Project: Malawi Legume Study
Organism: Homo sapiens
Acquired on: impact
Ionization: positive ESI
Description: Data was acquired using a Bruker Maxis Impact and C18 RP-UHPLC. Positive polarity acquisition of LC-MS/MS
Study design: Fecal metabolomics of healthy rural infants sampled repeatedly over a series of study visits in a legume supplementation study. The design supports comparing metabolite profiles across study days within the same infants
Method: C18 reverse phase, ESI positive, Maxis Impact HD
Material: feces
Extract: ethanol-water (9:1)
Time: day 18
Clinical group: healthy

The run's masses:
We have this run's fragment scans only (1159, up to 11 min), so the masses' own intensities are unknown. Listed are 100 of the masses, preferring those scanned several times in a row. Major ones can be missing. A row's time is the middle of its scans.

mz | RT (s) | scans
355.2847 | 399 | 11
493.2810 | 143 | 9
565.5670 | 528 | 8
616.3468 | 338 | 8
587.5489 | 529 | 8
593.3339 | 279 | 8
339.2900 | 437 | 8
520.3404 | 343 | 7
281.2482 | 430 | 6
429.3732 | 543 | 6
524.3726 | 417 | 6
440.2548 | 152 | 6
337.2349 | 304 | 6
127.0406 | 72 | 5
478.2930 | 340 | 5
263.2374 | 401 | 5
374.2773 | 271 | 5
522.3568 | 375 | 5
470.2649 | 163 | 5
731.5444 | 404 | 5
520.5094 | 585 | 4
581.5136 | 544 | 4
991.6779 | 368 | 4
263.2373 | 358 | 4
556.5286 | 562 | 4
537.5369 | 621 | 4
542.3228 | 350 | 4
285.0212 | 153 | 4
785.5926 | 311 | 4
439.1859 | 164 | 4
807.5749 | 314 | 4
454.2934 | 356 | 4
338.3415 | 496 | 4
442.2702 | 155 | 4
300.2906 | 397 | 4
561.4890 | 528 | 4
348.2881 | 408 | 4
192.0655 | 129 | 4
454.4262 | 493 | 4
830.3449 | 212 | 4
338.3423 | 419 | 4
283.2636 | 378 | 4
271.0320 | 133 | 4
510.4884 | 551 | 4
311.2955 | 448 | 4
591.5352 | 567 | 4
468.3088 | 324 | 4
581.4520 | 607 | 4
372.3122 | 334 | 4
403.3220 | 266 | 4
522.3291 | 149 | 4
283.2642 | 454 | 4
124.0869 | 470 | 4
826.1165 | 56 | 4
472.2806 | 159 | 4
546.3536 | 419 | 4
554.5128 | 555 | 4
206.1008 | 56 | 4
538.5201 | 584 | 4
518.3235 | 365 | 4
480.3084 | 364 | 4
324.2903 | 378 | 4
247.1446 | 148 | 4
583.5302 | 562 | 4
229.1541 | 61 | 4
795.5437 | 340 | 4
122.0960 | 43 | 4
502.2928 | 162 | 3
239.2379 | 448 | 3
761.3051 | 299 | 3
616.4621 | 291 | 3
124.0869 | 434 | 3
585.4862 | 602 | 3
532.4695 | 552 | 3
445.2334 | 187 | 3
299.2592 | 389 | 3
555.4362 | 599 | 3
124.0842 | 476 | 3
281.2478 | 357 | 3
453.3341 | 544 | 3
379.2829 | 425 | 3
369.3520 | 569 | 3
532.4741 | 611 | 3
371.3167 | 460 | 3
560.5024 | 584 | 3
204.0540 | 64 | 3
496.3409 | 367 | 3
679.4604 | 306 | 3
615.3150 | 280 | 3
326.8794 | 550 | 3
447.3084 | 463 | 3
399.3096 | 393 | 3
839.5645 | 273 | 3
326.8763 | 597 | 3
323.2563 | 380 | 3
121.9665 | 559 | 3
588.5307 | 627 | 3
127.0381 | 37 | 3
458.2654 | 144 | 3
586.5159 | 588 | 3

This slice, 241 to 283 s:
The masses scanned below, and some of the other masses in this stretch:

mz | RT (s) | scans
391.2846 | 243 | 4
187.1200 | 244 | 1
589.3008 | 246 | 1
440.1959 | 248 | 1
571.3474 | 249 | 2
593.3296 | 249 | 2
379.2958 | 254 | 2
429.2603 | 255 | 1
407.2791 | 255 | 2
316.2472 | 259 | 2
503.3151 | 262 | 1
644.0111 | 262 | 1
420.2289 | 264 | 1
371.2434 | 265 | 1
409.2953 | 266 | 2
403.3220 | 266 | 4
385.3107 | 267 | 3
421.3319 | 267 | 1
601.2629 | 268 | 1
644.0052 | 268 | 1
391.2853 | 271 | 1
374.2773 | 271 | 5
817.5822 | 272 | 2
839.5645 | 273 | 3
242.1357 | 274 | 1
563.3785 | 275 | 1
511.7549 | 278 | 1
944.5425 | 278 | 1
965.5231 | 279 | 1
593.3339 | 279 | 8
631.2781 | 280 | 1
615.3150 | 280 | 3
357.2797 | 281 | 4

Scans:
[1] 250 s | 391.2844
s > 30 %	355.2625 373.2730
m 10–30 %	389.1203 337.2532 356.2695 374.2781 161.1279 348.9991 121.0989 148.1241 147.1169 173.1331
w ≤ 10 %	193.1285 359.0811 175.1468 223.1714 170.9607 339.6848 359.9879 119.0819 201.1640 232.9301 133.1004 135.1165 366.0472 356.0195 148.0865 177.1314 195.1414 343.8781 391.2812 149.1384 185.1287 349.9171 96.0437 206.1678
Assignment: Composition C24H39O4+; not identified further. Estimated probability 1.00. Likely class: Steroids and steroid derivatives.
Peak formulas, by exact mass: 391.2812 C24H39O4+ precursor | 373.2730 C24H37O3+ (loss of H2O) | 356.2695 C24H36O2+• | 355.2625 C24H35O2+ (loss of 2 H2O) | 337.2532 C24H33O+ (loss of 3 H2O) | 201.1640 C15H21+ | 173.1331 C13H17+ | 148.1241 C11H16+• | 147.1169 C11H15+ | 135.1165 C10H15+ | 133.1004 C10H13+

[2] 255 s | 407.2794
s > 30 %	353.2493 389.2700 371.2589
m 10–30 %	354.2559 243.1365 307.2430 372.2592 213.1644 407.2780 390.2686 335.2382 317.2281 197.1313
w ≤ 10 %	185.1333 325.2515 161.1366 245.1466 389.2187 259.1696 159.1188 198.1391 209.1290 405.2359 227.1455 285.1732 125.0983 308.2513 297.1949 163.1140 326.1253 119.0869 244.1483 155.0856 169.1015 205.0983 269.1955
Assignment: Composition C24H39O5+; not identified further. This scan alone may not settle the call.

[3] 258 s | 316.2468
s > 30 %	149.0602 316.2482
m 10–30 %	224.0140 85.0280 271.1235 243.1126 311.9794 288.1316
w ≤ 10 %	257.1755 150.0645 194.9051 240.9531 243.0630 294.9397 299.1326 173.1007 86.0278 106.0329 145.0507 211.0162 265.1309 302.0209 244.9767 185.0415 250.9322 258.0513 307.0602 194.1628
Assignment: Small ions: 85.0280 C4H5O2+.

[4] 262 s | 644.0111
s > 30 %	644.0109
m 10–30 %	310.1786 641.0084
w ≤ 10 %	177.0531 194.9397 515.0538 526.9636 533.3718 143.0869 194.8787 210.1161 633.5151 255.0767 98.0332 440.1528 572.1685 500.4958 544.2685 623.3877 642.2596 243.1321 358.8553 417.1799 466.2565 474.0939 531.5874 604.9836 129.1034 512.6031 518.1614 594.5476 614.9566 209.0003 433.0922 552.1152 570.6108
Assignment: Ion formula probably C21H20BrN9NaO5S2+.

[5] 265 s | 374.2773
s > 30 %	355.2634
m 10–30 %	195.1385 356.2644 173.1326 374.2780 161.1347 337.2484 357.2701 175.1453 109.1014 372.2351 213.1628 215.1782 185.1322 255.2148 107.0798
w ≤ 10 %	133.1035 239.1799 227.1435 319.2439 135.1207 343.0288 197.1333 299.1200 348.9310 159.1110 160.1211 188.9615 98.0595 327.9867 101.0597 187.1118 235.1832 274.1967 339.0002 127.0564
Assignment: Small ions: 173.1326 C13H17+, 109.1014 C8H13+, 101.0597 C5H9O2+.

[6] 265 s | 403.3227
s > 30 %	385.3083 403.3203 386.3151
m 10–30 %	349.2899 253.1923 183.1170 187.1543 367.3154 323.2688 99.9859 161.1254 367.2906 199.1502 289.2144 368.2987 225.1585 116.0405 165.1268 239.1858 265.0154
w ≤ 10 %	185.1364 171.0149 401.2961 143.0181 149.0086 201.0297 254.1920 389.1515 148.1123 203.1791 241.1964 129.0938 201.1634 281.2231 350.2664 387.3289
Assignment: Ion formula probably C26H43O3+. This scan alone may not settle the call.

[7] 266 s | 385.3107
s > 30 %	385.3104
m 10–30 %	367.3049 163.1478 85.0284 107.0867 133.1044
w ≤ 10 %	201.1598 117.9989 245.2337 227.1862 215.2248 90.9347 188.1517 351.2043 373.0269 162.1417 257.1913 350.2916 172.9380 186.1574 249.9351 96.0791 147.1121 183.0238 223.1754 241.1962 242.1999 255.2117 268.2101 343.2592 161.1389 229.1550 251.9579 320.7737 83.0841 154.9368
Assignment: Ion formula probably C26H41O2+. This scan alone may not settle the call.

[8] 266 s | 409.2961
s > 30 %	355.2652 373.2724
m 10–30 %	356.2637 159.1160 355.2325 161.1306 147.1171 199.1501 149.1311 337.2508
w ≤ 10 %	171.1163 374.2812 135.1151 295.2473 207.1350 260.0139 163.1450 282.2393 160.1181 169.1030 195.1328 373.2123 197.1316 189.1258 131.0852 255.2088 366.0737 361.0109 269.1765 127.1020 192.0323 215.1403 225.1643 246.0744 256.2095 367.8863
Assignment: Composition C24H41O5+; not identified further.

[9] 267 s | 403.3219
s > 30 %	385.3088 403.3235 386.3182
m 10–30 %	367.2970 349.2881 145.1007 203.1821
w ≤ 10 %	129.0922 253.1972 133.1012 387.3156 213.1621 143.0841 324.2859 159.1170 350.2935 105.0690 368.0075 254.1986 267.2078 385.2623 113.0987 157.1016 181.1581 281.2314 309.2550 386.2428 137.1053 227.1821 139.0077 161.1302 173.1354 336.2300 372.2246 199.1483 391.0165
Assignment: Composition C26H43O3+; not identified further. This scan alone may not settle the call. Estimated probability 0.96.
Peak formulas, by exact mass: 403.3235 C26H43O3+ precursor | 386.3182 C26H42O2+• | 385.3088 C26H41O2+ (loss of H2O) | 349.2881 C26H37+ (loss of 3 H2O) | 181.1581 C12H21O+ | 159.1170 C12H15+ | 157.1016 C12H13+ | 145.1007 C11H13+ | 133.1012 C10H13+ | 105.0690 C8H9+

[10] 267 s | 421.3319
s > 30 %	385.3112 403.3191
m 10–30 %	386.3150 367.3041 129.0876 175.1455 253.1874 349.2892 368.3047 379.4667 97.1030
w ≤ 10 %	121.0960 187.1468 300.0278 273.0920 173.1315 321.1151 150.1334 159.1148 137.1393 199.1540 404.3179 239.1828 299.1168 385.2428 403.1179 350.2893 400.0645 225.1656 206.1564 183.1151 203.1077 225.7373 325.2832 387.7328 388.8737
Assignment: Tentatively Obeticholic acid, CCC1C(O)C2C3CCC(C(C)CCC(=O)O)C3(C)CCC2C2(C)CCC(O)CC12 or a related isomer (C26H44O4, [M+H]+). Estimated probability 0.58. Likely class: Steroids and steroid derivatives.
Chance of each structure for C26H44O4 [M+H]+: 0.28 Obeticholic acid, CCC1C(O)C2C3CCC(C(C)CCC(=O)O)C3(C)CCC2C2(C)CCC(O)CC12 | 0.18 CCC1(O)CC2CC(O)CCC2(C)C2CCC3(C)C(C(C)CCC(=O)O)CCC3C21 | 0.18 COC(=O)CCC(C)C1CCC2C3C(CCC12C)C1(C)CCC(O)CC1CC3(C)O | 0.36 not listed
Peak formulas, by exact mass: 403.3191 C26H43O3+ (loss of H2O) | 385.3112 C26H41O2+ (loss of 2 H2O) | 349.2892 C26H37+ | 173.1315 C13H17+

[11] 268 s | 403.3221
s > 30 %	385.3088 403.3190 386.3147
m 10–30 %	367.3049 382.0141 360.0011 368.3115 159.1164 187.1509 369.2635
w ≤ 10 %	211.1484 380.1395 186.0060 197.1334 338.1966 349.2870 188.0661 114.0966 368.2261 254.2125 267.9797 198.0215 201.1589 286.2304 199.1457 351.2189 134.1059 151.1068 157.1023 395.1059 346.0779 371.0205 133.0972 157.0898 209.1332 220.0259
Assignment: Appears at about the same time as scan 10, and the two masses fit one molecule, C26H44O4, as [M+H]+ there and [M+H-H2O]+ here. So this ion is probably C26H43O3+.

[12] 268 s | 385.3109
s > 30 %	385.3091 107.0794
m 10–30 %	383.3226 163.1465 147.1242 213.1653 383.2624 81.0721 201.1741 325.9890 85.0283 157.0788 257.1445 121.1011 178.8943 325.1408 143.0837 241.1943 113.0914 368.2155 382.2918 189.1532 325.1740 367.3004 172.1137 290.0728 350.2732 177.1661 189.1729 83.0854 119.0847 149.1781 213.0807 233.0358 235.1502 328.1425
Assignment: Ion formula probably C26H41O2+. This scan alone may not settle the call.

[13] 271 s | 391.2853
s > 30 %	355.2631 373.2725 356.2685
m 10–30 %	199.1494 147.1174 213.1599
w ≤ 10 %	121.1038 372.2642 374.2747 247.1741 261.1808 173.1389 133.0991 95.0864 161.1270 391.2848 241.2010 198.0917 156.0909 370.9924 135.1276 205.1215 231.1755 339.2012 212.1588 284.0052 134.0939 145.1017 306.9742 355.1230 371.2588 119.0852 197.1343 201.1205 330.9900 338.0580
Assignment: Composition C24H39O4+; not identified further. Estimated probability 0.97. Likely class: Steroids and steroid derivatives. This scan alone may not settle the call.
Peak formulas, by exact mass: 391.2848 C24H39O4+ precursor | 373.2725 C24H37O3+ (loss of H2O) | 355.2631 C24H35O2+ (loss of 2 H2O) | 205.1215 C13H17O2+ | 147.1174 C11H15+ | 145.1017 C11H13+ | 119.0852 C9H11+ | 95.0864 C7H11+

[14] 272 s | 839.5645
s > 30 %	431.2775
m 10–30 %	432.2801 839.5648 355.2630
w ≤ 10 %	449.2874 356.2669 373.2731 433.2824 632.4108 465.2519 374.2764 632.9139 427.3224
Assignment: Composition C48H80NaO10+; not identified further. Estimated probability 1.00.
Peak formulas, by exact mass: 839.5648 C48H80NaO10+ precursor | 449.2874 C24H42NaO6+ | 373.2731 C24H37O3+ | 355.2630 C24H35O2+

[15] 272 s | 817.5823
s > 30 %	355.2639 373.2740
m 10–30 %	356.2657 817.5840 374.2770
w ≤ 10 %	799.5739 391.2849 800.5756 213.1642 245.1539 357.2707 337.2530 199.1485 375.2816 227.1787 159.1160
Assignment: Composition C48H81O10+; not identified further. Estimated probability 1.00. Likely class: Steroids and steroid derivatives.
Peak formulas, by exact mass: 817.5840 C48H81O10+ precursor | 799.5739 C48H79O9+ (loss of H2O) | 391.2849 C24H39O4+ | 373.2740 C24H37O3+ | 355.2639 C24H35O2+ | 213.1642 C16H21+

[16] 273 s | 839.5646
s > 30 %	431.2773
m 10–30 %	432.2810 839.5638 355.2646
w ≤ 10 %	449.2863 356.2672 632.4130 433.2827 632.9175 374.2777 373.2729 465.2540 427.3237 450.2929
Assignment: Composition C48H80NaO10+; not identified further. Estimated probability 1.00. Likely class: Steroids and steroid derivatives.
Peak formulas, by exact mass: 839.5638 C48H80NaO10+ precursor | 449.2863 C24H42NaO6+

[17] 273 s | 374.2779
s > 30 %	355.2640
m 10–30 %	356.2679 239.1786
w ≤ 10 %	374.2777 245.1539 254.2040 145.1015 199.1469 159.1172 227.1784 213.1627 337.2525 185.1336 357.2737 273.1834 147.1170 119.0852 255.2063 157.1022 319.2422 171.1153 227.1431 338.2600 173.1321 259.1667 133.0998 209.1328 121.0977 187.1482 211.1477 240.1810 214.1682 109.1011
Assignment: Small ions: 159.1172 C12H15+, 145.1015 C11H13+.

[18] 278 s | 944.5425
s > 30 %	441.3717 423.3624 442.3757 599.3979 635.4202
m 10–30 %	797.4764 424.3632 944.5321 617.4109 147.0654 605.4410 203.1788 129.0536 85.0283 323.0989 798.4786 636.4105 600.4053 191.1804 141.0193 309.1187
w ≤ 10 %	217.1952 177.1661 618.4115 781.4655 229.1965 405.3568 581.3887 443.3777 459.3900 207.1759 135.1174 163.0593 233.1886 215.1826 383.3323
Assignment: Small ions: 147.0654 C6H11O4+, 135.1174 C10H15+, 85.0283 C4H5O2+.

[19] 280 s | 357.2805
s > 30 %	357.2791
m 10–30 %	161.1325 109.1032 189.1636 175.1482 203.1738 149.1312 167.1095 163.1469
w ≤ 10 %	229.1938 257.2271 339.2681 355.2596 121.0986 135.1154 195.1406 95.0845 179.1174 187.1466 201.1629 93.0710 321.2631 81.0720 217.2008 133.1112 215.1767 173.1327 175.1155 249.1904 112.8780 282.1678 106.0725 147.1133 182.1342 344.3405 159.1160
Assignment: Ion formula probably C24H37O2+.

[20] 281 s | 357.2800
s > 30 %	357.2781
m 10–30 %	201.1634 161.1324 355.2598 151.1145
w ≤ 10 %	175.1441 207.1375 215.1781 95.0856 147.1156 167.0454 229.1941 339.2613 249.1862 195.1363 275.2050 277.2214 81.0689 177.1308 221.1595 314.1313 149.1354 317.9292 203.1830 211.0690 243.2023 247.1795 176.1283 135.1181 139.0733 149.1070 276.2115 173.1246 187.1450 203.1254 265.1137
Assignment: Ion formula probably C24H37O2+.

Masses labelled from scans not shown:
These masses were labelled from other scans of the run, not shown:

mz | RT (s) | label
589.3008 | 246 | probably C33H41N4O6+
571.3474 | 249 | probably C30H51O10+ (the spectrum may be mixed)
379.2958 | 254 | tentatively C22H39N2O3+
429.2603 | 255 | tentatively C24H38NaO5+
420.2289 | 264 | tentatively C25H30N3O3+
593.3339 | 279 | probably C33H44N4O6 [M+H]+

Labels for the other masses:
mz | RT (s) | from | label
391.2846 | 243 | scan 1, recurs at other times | C24H39O4+ (perhaps background, or a peak's tail)
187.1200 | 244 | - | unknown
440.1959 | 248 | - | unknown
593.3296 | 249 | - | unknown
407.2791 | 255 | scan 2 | probably C24H39O5+
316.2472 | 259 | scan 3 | unknown
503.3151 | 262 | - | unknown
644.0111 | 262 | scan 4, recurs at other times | tentatively C21H20BrN9NaO5S2+ (perhaps background, or a peak's tail)
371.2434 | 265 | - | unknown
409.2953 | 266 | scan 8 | probably C24H41O5+
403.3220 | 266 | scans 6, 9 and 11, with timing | probably [M+H-H2O]+ of the molecule that gives 421.3319 (tentatively Obeticholic acid or an isomer)
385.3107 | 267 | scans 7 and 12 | tentatively C26H41O2+
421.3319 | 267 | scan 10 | tentatively Obeticholic acid or an isomer, C26H44O4 [M+H]+
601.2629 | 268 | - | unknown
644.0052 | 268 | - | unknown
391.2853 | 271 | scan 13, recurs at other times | probably C24H39O4+ (perhaps background, or a peak's tail)
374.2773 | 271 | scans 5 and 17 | unknown
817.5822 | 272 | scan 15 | C48H81O10+
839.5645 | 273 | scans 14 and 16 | C48H80NaO10+
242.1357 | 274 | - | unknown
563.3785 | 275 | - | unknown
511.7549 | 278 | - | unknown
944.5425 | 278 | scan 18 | unknown
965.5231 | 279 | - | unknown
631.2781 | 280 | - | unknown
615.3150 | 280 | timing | probably [M+Na]+ of the molecule that gives 593.3339 (C33H44N4O6)
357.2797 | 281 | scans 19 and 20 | tentatively C24H37O2+

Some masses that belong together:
- At 267 s, 2 masses probably come from one molecule, tentatively Obeticholic acid or an isomer (C26H44O4): 421.3319 [M+H]+ and 403.3220 [M+H-H2O]+.
- At 279 s, 2 masses probably come from one molecule, C33H44N4O6: 593.3339 [M+H]+ and 615.3150 [M+Na]+.